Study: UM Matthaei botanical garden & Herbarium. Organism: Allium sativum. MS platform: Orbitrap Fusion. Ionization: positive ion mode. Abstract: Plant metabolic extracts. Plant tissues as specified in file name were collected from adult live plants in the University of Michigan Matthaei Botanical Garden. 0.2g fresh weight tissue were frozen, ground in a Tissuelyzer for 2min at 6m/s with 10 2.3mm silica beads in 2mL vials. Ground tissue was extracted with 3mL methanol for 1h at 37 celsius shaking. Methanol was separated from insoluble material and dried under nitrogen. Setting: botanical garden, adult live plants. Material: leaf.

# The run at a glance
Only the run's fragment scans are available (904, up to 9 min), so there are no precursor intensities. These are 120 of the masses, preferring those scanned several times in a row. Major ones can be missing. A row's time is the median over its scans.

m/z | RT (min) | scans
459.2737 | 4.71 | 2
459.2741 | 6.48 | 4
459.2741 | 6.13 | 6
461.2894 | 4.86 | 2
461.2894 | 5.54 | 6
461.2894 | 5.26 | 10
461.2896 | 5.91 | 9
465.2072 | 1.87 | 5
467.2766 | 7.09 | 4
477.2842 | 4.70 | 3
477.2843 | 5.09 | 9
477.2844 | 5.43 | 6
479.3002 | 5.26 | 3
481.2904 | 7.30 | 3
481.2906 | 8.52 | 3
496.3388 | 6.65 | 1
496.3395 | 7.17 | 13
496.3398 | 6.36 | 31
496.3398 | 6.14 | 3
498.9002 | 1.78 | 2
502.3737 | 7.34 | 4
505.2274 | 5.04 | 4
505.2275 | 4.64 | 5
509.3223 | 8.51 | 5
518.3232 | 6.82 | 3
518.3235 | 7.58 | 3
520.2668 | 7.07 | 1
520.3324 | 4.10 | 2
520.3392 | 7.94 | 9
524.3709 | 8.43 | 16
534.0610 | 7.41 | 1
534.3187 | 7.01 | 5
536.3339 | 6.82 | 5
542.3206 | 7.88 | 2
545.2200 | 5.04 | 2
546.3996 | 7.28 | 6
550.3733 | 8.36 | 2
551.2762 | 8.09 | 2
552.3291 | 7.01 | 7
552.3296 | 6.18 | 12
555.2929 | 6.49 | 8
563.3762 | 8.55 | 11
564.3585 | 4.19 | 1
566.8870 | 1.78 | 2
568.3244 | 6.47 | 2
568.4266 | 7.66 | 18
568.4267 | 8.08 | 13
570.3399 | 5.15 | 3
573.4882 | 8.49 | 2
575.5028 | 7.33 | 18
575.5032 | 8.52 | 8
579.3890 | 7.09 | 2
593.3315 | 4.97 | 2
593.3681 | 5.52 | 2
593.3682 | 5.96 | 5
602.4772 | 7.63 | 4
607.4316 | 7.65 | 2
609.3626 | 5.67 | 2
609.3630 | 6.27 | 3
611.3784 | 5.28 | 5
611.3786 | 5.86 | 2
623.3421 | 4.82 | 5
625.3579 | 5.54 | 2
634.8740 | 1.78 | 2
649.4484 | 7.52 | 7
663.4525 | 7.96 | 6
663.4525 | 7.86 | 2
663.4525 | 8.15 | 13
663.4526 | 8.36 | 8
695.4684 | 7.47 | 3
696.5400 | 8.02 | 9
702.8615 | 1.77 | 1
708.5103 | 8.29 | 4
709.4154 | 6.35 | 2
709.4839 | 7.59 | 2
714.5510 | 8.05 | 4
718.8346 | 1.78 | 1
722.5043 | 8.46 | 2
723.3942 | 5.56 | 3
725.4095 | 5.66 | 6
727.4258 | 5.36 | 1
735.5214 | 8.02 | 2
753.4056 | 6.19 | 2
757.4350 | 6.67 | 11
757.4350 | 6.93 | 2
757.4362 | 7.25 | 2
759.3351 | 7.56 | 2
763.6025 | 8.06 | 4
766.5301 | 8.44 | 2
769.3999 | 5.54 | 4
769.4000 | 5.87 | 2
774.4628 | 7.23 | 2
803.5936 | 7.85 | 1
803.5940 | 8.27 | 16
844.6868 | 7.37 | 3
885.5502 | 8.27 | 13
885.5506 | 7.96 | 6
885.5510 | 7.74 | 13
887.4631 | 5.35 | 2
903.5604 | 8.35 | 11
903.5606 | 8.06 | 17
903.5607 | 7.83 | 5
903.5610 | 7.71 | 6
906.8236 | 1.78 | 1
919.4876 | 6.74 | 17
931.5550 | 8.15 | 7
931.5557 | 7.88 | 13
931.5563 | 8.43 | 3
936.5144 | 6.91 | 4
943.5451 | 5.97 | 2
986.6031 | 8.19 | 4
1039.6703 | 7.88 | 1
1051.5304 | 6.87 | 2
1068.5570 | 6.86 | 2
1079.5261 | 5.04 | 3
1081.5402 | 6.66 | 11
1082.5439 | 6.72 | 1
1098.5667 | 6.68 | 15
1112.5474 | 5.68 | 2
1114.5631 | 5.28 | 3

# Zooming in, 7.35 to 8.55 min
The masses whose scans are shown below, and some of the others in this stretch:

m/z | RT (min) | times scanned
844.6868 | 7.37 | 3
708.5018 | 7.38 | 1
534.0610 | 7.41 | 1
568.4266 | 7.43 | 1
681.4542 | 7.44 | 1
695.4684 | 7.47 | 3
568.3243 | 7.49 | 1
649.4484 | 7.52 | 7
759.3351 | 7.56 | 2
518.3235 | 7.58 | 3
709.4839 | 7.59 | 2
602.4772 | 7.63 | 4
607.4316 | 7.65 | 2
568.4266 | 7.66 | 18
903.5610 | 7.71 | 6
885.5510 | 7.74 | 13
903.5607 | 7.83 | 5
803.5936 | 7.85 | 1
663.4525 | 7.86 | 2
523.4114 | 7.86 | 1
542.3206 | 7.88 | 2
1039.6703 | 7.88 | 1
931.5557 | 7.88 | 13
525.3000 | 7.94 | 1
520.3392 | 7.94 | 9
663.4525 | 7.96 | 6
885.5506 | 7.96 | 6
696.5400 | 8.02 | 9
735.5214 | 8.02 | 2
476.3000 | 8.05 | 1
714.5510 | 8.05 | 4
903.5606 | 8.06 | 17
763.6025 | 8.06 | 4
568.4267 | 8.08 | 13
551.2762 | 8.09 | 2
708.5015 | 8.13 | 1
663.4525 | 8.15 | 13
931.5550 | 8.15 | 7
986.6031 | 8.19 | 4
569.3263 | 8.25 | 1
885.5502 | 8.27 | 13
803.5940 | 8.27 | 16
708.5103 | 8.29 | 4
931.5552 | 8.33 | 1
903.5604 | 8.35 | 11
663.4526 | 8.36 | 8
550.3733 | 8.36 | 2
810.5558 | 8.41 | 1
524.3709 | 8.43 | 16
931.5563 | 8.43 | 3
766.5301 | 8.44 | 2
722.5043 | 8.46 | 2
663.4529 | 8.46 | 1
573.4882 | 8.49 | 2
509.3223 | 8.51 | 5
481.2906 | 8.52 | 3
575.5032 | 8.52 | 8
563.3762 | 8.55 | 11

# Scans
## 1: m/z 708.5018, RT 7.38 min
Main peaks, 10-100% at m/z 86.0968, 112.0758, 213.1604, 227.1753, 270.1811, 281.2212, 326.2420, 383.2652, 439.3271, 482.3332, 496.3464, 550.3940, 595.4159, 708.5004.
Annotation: Small ions: 112.0758 C6H10NO+, 86.0968 C5H12N+.

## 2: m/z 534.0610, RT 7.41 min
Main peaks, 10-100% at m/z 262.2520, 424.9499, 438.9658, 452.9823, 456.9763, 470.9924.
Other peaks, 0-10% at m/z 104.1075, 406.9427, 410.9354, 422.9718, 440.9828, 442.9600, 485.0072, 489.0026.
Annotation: Reads as inorganic or metal-containing ion.

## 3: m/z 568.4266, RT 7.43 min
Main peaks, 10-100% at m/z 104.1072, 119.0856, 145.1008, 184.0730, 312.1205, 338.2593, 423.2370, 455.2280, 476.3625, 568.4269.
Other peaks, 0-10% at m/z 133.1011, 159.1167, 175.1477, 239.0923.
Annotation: Small ions: 159.1167 C12H15+, 145.1008 C11H13+, 133.1011 C10H13+, 119.0856 C9H11+, 104.1072 C5H14NO+.

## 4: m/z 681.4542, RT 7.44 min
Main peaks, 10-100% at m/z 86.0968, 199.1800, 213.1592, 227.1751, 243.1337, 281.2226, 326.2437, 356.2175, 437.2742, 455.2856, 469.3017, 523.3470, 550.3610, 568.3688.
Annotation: Ion formula probably C34H61N6O8+.
Structure candidates for C34H60N6O8 [M+H]+, most likely first: CCC(C)C1NC(=O)C(C(C)CC)NC(=O)C(C(C)C)N(C)C(=O)C(CCC(=O)O)NC(=O)C(CC(C)C)NC(=O)C(C(C)C)NC1=O (in silico) (0.08); CCC(C)C1NC(=O)C(C(C)CC)NC(=O)C(C(C)C)N(C)C(=O)C(C(C)CC)NC(=O)C(CCC(=O)O)NC(=O)C(C(C)C)NC1=O (in silico) (0.07); not listed (0.85)
Peaks: 568.3688 C28H50N5O7+; 550.3610 C28H48N5O6+; 469.3017 C23H41N4O6+; 455.2856 C22H39N4O6+; 356.2175 C17H30N3O5+; 326.2437 C17H32N3O3+; 281.2226 C16H29N2O2+; 243.1337 C11H19N2O4+; 227.1751 C12H23N2O2+; 213.1592 C11H21N2O2+; 199.1800 C11H23N2O+; 86.0968 C5H12N+

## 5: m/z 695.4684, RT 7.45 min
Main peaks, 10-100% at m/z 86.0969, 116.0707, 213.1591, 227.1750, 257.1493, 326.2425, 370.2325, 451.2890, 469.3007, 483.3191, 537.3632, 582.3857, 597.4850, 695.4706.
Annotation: Small ions: 116.0707 C5H10NO2+, 86.0969 C5H12N+.

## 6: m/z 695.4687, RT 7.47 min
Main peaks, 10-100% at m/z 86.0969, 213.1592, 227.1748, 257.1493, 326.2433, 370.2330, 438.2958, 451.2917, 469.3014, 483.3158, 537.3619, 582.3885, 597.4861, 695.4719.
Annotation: Small ions: 86.0969 C5H12N+.

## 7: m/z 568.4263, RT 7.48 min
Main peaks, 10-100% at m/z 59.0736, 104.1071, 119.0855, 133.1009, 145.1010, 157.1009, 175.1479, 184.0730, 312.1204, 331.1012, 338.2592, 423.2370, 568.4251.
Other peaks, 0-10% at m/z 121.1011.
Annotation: Small ions: 157.1009 C12H13+, 145.1010 C11H13+, 133.1009 C10H13+, 121.1011 C9H13+, 119.0855 C9H11+, 104.1071 C5H14NO+.

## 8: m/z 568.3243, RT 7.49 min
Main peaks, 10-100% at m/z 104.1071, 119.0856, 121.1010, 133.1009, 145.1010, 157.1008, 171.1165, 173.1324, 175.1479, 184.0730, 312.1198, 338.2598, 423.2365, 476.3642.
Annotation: Small ions: 173.1324 C13H17+, 171.1165 C13H15+, 157.1008 C12H13+, 145.1010 C11H13+, 133.1009 C10H13+, 121.1010 C9H13+, 119.0856 C9H11+, 104.1071 C5H14NO+. Candidate ion formulas, none certain: C26H51NO10P+ 0.41; C31H47NNaO7+ 0.13; C33H46NO7+ 0.08.

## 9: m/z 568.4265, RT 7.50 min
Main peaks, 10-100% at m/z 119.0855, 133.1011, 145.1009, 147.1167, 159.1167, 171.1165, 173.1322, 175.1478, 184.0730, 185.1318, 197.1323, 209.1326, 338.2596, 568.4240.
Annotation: Small ions: 173.1322 C13H17+, 171.1165 C13H15+, 159.1167 C12H15+, 147.1167 C11H15+, 145.1009 C11H13+, 133.1011 C10H13+, 119.0855 C9H11+.

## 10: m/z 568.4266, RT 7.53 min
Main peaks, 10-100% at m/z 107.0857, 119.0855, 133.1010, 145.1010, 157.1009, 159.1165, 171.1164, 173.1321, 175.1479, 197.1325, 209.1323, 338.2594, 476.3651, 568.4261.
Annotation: Small ions: 173.1321 C13H17+, 171.1164 C13H15+, 159.1165 C12H15+, 157.1009 C12H13+, 145.1010 C11H13+, 133.1010 C10H13+, 119.0855 C9H11+, 107.0857 C8H11+. Candidate ion formulas, none certain: C38H54N3O+ 0.15.

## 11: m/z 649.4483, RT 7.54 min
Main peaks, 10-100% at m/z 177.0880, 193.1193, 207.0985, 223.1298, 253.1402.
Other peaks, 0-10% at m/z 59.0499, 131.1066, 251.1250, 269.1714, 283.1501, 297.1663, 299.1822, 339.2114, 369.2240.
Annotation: Ion formula probably C32H66NaO11+. This ion alone may not settle the call.
Peaks: 299.1822 C14H28NaO5+; 269.1714 C13H26NaO4+; 131.1066 C7H15O2+

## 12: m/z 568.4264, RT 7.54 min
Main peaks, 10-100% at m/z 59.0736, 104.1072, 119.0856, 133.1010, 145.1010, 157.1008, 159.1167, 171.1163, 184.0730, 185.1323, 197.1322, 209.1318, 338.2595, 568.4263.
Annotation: Small ions: 171.1163 C13H15+, 159.1167 C12H15+, 157.1008 C12H13+, 145.1010 C11H13+, 133.1010 C10H13+, 119.0856 C9H11+, 104.1072 C5H14NO+.

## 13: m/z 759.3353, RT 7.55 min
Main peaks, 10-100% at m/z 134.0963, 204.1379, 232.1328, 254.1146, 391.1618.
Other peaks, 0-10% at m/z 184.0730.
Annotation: Ion formula probably C39H47N6O10+.
Peaks: 254.1146 C11H16N3O4+; 232.1328 C14H18NO2+; 204.1379 C13H18NO+; 134.0963 C9H12N+

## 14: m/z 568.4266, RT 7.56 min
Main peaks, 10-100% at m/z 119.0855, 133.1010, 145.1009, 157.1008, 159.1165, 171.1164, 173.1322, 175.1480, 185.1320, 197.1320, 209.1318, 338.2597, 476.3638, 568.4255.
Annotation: Small ions: 173.1322 C13H17+, 171.1164 C13H15+, 159.1165 C12H15+, 157.1008 C12H13+, 145.1009 C11H13+, 133.1010 C10H13+, 119.0855 C9H11+. Candidate ion formulas, none certain: C38H54N3O+ 0.15.

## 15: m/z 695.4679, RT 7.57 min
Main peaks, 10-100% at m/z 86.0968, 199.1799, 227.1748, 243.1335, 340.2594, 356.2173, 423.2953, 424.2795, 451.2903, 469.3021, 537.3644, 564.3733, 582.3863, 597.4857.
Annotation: Small ions: 86.0968 C5H12N+.

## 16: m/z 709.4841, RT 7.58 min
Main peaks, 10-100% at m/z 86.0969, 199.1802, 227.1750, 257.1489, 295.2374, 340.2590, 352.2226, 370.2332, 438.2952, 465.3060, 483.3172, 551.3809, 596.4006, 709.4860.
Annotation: Small ions: 86.0969 C5H12N+.

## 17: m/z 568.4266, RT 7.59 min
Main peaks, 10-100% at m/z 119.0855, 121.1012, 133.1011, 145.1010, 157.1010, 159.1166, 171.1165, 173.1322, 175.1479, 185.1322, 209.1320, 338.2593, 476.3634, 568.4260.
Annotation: Small ions: 173.1322 C13H17+, 171.1165 C13H15+, 159.1166 C12H15+, 157.1010 C12H13+, 145.1010 C11H13+, 133.1011 C10H13+, 121.1012 C9H13+, 119.0855 C9H11+. Candidate ion formulas, none certain: C38H54N3O+ 0.15.

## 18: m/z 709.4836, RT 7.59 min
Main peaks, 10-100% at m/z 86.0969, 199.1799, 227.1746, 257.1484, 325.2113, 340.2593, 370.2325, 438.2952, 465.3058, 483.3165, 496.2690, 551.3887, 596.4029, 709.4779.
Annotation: Small ions: 86.0969 C5H12N+.

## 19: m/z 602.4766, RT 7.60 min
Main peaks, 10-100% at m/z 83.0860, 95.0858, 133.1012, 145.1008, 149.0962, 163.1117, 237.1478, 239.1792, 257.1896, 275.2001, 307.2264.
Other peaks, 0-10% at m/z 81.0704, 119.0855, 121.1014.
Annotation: Ion formula probably C37H64NO5+.
Peaks: 307.2264 C19H31O3+; 275.2001 C18H27O2+; 257.1896 C18H25O+; 239.1792 C18H23+; 237.1478 C14H21O3+; 163.1117 C11H15O+; 149.0962 C10H13O+; 145.1008 C11H13+; 133.1012 C10H13+; 121.1014 C9H13+; 119.0855 C9H11+; 95.0858 C7H11+; 83.0860 C6H11+; 81.0704 C6H9+

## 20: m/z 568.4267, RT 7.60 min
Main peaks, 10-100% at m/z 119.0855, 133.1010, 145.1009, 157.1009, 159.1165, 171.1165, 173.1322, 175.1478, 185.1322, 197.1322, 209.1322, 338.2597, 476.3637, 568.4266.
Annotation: Small ions: 173.1322 C13H17+, 171.1165 C13H15+, 159.1165 C12H15+, 157.1009 C12H13+, 145.1009 C11H13+, 133.1010 C10H13+, 119.0855 C9H11+. Candidate ion formulas, none certain: C38H54N3O+ 0.15.

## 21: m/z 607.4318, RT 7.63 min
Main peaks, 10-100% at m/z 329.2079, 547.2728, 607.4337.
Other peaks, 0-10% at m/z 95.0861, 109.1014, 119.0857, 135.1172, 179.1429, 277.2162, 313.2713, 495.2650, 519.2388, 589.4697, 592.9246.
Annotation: Ion formula probably C37H60NaO5+. This ion alone may not settle the call.

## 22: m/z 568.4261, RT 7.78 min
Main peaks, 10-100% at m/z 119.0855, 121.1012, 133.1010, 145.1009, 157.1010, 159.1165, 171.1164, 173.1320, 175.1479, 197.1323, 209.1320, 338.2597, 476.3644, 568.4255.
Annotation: Small ions: 173.1320 C13H17+, 171.1164 C13H15+, 159.1165 C12H15+, 157.1010 C12H13+, 145.1009 C11H13+, 133.1010 C10H13+, 121.1012 C9H13+, 119.0855 C9H11+. Candidate ion formulas, none certain: C38H54N3O+ 0.15.

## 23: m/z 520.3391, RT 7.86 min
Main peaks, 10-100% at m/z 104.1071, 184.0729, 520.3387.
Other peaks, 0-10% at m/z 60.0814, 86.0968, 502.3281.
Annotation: LPC 18:2, C26H50NO7P, [M+H]+; lysophosphatidylcholine by its class-specific fragments. The chain is known only by its carbons and double bonds.
Peaks: 520.3387 C26H51NO7P+ (precursor); 502.3281 C26H49NO6P+ (H2O lost); 184.0729 C5H15NO4P+; 104.1071 C5H14NO+; 86.0968 C5H12N+

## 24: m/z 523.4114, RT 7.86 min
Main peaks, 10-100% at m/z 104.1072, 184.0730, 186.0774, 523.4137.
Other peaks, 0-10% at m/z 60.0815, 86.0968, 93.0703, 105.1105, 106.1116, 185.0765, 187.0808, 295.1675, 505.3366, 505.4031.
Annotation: Precursor loses H2O to 505.4031. Small ions: 104.1072 C5H14NO+, 93.0703 C7H9+, 86.0968 C5H12N+.

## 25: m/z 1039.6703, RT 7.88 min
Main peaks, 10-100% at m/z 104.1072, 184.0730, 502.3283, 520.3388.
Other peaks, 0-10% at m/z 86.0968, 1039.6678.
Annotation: Appears at about the same time as scan 23, and the two masses fit one molecule, C26H50NO7P, as [M+H]+ there and [2M+H]+ here. That would make the ion C52H101N2O14P2+.
Peaks: 1039.6678 C52H101N2O14P2+ (precursor); 502.3283 C26H49NO6P+; 184.0730 C5H15NO4P+; 104.1072 C5H14NO+

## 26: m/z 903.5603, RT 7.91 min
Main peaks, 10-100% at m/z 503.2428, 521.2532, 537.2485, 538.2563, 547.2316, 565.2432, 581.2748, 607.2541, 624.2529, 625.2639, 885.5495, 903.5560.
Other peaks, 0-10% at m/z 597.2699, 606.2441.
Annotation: Tentatively C=Cc1c(C)c2cc3nc(c4c5nc(cc6[nH]c(cc1[nH]2)c(C)c6CC)C(C)=C5C(=O)OC4(O)C(=O)OC)C(CCC(=O)OCC=C(C)CCCC(C)CCCC(C)CCCC(C)C)C3C or a related isomer (C55H74N4O7, [M+H]+). Class: Tetrapyrroles and derivatives.
Peaks: 903.5560 C55H75N4O7+ (precursor); 885.5495 C55H73N4O6+ (H2O lost); 625.2639 C35H37N4O7+; 607.2541 C35H35N4O6+; 597.2699 C34H37N4O6+; 581.2748 C34H37N4O5+; 565.2432 C33H33N4O5+; 547.2316 C30H33N3O7+•; 538.2563 C29H36N3O7+; 537.2485 C32H33N4O4+

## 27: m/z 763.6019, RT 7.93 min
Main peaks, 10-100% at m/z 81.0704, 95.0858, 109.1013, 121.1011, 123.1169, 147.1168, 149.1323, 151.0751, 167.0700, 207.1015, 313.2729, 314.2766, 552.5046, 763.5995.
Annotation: Small ions: 149.1323 C11H17+, 147.1168 C11H15+, 123.1169 C9H15+, 121.1011 C9H13+, 109.1013 C8H13+, 95.0858 C7H11+, 81.0704 C6H9+.

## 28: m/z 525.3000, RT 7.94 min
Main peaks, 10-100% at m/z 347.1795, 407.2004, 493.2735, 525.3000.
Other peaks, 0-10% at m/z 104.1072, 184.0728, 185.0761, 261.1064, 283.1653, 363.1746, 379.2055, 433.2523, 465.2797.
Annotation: Precursor loses CH4O to 493.2735, C2H4O2 to 465.2797. Candidate ion formulas, none certain: C27H45N2O6S+ 0.38.

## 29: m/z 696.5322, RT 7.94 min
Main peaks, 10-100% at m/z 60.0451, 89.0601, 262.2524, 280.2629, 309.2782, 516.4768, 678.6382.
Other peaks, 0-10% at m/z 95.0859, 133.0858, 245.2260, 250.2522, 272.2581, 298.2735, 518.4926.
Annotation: Candidate ion formulas, none certain: C40H75NO6P+ 0.62. If C40H75NO6P+: assigned ions: 518.4926 C34H64NO2+, 516.4768 C34H62NO2+, 309.2782 C20H37O2+, 298.2735 C18H36NO2+, 280.2629 C18H34NO+, 272.2581 C16H34NO2+, 262.2524 C18H32N+, 250.2522 C17H32N+, 245.2260 C18H29+, 95.0859 C7H11+, 60.0451 C2H6NO+.

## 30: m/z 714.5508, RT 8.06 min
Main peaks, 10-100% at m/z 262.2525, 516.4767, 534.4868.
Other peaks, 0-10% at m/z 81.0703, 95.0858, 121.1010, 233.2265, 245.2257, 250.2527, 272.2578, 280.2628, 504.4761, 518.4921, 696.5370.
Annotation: A weak lead: HexCer 34:2;O3, C40H75NO9, [M+H]+.
Peaks: 534.4868 C34H64NO3+; 518.4921 C34H64NO2+; 516.4767 C34H62NO2+; 504.4761 C33H62NO2+; 280.2628 C18H34NO+; 272.2578 C16H34NO2+; 262.2525 C18H32N+; 250.2527 C17H32N+; 245.2257 C18H29+; 233.2265 C17H29+

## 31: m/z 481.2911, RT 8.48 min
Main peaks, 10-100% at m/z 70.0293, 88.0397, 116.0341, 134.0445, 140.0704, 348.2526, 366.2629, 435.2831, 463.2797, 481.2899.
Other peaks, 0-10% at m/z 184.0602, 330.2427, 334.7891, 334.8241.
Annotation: Ion formula C25H41N2O7+; adduct and structure open. Class: Carboxylic acids and derivatives.
Peaks: 481.2899 C25H41N2O7+ (precursor); 463.2797 C25H39N2O6+ (H2O lost); 366.2629 C21H36NO4+; 348.2526 C21H34NO3+; 330.2427 C21H32NO2+; 184.0602 C8H10NO4+; 140.0704 C7H10NO2+; 134.0445 C4H8NO4+; 116.0341 C4H6NO3+; 88.0397 C3H6NO2+; 70.0293 C3H4NO+

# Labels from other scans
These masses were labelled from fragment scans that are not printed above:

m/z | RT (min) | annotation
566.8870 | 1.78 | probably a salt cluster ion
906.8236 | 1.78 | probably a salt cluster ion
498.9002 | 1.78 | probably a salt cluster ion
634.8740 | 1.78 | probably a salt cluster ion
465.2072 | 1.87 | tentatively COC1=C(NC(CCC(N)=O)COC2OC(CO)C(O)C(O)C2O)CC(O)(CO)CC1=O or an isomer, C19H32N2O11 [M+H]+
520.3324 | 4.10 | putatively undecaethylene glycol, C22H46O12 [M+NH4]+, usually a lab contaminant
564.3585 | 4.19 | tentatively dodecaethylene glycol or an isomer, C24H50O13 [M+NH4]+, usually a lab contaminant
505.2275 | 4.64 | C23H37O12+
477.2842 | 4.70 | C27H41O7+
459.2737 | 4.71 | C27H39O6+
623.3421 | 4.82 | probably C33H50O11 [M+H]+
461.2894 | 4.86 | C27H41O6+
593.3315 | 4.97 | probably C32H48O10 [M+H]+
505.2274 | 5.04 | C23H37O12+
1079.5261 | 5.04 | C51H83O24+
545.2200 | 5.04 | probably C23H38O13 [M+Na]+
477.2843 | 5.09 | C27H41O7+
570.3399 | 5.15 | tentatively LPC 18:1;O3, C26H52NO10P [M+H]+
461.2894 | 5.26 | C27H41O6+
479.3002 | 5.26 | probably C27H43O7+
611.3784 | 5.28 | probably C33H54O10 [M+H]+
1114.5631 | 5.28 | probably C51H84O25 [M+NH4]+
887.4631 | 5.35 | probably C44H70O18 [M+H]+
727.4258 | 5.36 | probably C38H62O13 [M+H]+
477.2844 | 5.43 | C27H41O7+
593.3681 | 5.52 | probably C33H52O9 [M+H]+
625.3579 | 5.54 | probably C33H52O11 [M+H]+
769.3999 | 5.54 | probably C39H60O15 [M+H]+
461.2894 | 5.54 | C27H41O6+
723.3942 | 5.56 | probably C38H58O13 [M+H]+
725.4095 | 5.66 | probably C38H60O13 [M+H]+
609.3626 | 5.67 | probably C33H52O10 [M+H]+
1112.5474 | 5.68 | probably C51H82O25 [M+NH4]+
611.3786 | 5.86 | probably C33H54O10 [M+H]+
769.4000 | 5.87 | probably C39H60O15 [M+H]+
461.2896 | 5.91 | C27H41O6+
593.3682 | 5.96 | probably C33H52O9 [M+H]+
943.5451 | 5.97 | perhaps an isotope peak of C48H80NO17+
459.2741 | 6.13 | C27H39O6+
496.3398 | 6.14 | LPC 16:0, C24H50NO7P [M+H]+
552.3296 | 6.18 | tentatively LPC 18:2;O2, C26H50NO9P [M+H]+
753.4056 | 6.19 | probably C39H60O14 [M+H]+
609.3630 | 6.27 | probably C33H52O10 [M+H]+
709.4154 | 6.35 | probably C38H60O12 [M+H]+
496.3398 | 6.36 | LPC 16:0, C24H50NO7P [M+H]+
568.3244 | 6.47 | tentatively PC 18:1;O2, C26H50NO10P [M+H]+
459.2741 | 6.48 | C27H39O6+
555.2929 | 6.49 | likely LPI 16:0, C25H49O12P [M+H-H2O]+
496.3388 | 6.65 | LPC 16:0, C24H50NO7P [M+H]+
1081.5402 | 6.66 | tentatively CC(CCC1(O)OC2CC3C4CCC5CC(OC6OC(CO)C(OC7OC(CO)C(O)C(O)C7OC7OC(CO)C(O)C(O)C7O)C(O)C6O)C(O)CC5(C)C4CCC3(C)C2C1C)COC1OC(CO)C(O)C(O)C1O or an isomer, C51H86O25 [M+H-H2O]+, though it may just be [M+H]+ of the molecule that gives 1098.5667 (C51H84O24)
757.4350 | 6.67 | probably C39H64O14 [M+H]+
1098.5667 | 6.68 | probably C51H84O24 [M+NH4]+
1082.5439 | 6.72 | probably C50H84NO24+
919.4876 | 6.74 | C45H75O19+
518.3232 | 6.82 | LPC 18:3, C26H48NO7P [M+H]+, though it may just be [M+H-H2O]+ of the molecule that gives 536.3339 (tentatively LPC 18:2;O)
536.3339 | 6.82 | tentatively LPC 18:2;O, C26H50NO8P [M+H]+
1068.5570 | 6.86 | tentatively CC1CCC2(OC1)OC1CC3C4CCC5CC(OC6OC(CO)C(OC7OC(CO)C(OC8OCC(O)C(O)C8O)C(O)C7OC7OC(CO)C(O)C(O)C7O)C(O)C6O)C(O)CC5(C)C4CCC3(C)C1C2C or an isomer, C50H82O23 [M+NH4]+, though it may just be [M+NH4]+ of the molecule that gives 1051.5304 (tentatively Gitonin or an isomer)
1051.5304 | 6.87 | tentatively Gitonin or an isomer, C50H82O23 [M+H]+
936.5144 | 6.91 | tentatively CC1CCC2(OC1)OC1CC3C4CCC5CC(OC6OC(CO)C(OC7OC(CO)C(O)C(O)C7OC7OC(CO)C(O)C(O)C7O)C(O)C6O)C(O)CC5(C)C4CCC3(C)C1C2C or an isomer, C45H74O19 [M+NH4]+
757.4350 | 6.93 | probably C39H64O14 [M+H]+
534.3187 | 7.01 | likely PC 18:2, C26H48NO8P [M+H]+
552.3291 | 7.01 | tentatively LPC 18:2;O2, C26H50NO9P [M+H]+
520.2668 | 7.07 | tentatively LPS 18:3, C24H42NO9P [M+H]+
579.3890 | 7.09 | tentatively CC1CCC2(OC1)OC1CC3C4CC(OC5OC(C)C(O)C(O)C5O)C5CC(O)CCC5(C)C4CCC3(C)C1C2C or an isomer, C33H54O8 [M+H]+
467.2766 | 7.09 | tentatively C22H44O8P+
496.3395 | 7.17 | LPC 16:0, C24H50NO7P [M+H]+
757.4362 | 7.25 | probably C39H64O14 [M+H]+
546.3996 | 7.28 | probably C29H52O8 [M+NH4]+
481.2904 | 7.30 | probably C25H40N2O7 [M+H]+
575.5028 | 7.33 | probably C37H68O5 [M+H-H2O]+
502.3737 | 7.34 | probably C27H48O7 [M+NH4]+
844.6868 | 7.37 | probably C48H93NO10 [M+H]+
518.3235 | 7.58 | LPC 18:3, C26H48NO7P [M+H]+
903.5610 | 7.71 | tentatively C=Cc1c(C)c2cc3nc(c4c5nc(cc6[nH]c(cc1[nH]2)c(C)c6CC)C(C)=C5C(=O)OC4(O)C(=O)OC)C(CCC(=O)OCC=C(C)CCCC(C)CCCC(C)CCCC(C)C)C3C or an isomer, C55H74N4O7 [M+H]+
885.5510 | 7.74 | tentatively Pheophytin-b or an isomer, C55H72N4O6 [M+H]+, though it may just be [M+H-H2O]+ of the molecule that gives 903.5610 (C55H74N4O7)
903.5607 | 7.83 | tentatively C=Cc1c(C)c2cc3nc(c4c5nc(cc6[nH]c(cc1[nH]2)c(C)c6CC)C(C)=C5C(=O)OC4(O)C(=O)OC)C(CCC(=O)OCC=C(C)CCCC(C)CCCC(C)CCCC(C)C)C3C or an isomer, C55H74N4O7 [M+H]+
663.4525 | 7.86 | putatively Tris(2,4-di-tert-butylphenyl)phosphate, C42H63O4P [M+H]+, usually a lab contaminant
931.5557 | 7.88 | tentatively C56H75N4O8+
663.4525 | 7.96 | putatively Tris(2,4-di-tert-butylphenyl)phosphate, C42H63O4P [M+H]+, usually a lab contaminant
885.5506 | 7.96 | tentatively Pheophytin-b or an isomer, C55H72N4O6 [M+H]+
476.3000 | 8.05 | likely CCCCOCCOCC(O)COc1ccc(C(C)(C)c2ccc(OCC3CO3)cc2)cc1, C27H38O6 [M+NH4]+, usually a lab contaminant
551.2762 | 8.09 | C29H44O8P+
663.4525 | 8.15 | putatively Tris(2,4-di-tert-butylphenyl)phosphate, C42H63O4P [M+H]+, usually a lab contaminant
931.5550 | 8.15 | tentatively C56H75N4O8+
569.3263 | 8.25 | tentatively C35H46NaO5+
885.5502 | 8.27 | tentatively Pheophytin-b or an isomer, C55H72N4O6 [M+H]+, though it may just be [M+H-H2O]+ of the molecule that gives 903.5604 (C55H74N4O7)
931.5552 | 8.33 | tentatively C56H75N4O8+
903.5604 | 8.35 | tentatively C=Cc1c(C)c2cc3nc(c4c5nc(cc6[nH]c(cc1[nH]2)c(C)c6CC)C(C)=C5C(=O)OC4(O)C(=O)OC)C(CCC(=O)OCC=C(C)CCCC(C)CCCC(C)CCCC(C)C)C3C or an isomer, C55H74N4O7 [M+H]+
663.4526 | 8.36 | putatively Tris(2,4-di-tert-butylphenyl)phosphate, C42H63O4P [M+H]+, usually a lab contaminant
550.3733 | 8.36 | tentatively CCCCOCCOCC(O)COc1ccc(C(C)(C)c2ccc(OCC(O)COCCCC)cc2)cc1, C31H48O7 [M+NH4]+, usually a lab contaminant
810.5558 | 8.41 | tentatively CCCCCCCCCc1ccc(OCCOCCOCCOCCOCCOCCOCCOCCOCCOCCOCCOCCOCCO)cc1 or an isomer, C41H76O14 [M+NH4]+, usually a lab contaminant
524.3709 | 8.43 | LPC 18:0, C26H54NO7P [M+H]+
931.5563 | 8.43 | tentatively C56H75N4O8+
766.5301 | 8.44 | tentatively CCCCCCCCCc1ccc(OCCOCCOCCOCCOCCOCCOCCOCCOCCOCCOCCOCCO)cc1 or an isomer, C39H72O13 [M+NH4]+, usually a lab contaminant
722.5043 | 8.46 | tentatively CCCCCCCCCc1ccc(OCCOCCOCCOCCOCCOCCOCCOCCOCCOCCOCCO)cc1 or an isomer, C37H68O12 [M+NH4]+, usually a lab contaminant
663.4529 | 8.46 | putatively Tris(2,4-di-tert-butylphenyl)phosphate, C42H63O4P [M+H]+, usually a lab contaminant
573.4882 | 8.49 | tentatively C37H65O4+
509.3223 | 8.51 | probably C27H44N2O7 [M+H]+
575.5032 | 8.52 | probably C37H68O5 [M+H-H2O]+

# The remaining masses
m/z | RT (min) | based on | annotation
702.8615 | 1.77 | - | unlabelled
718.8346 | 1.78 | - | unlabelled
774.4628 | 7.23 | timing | probably [M+NH4]+ of the molecule that gives 757.4362 (C39H64O14)
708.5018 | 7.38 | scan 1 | unlabelled
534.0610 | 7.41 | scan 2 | probably an inorganic or metal-containing ion
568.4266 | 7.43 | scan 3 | unlabelled
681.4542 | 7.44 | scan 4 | tentatively C34H61N6O8+
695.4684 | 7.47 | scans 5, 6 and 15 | unlabelled
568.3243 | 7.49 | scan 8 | unlabelled
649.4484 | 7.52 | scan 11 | tentatively C32H66NaO11+
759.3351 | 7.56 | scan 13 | tentatively C39H47N6O10+
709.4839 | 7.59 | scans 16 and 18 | unlabelled
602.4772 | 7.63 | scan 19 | tentatively C37H64NO5+
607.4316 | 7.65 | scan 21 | tentatively C37H60NaO5+
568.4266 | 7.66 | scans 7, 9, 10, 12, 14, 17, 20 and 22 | unlabelled
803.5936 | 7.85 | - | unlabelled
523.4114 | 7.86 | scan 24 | unlabelled
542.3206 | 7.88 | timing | probably [M+Na]+ of the molecule that gives 520.3392 (LPC 18:2)
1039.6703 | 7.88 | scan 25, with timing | probably [2M+H]+ of the molecule that gives 520.3392 (LPC 18:2)
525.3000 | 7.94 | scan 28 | unlabelled
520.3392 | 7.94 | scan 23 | LPC 18:2, C26H50NO7P [M+H]+
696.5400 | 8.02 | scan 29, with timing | probably [M+H-H2O]+ of the molecule that gives 714.5510 (tentatively HexCer 34:2;O3)
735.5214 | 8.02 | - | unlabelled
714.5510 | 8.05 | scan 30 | tentatively HexCer 34:2;O3, C40H75NO9 [M+H]+
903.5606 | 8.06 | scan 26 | tentatively C=Cc1c(C)c2cc3nc(c4c5nc(cc6[nH]c(cc1[nH]2)c(C)c6CC)C(C)=C5C(=O)OC4(O)C(=O)OC)C(CCC(=O)OCC=C(C)CCCC(C)CCCC(C)CCCC(C)C)C3C or an isomer, C55H74N4O7 [M+H]+
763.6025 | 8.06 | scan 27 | unlabelled
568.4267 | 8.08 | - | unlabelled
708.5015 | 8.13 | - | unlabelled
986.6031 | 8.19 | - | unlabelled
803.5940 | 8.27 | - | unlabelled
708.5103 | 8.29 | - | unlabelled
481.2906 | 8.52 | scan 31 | C25H41N2O7+
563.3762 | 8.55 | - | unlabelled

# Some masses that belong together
- At 7.25 min, 2 masses probably come from one molecule, C39H64O14: 757.4362 [M+H]+ and 774.4628 [M+NH4]+.
- At 7.94 min, 3 masses probably come from one molecule, LPC 18:2 (C26H50NO7P): 520.3392 [M+H]+, 542.3206 [M+Na]+ and 1039.6703 [2M+H]+.
- At 8.05 min, 2 masses probably come from one molecule, tentatively HexCer 34:2;O3 (C40H75NO9): 714.5510 [M+H]+ and 696.5400 [M+H-H2O]+.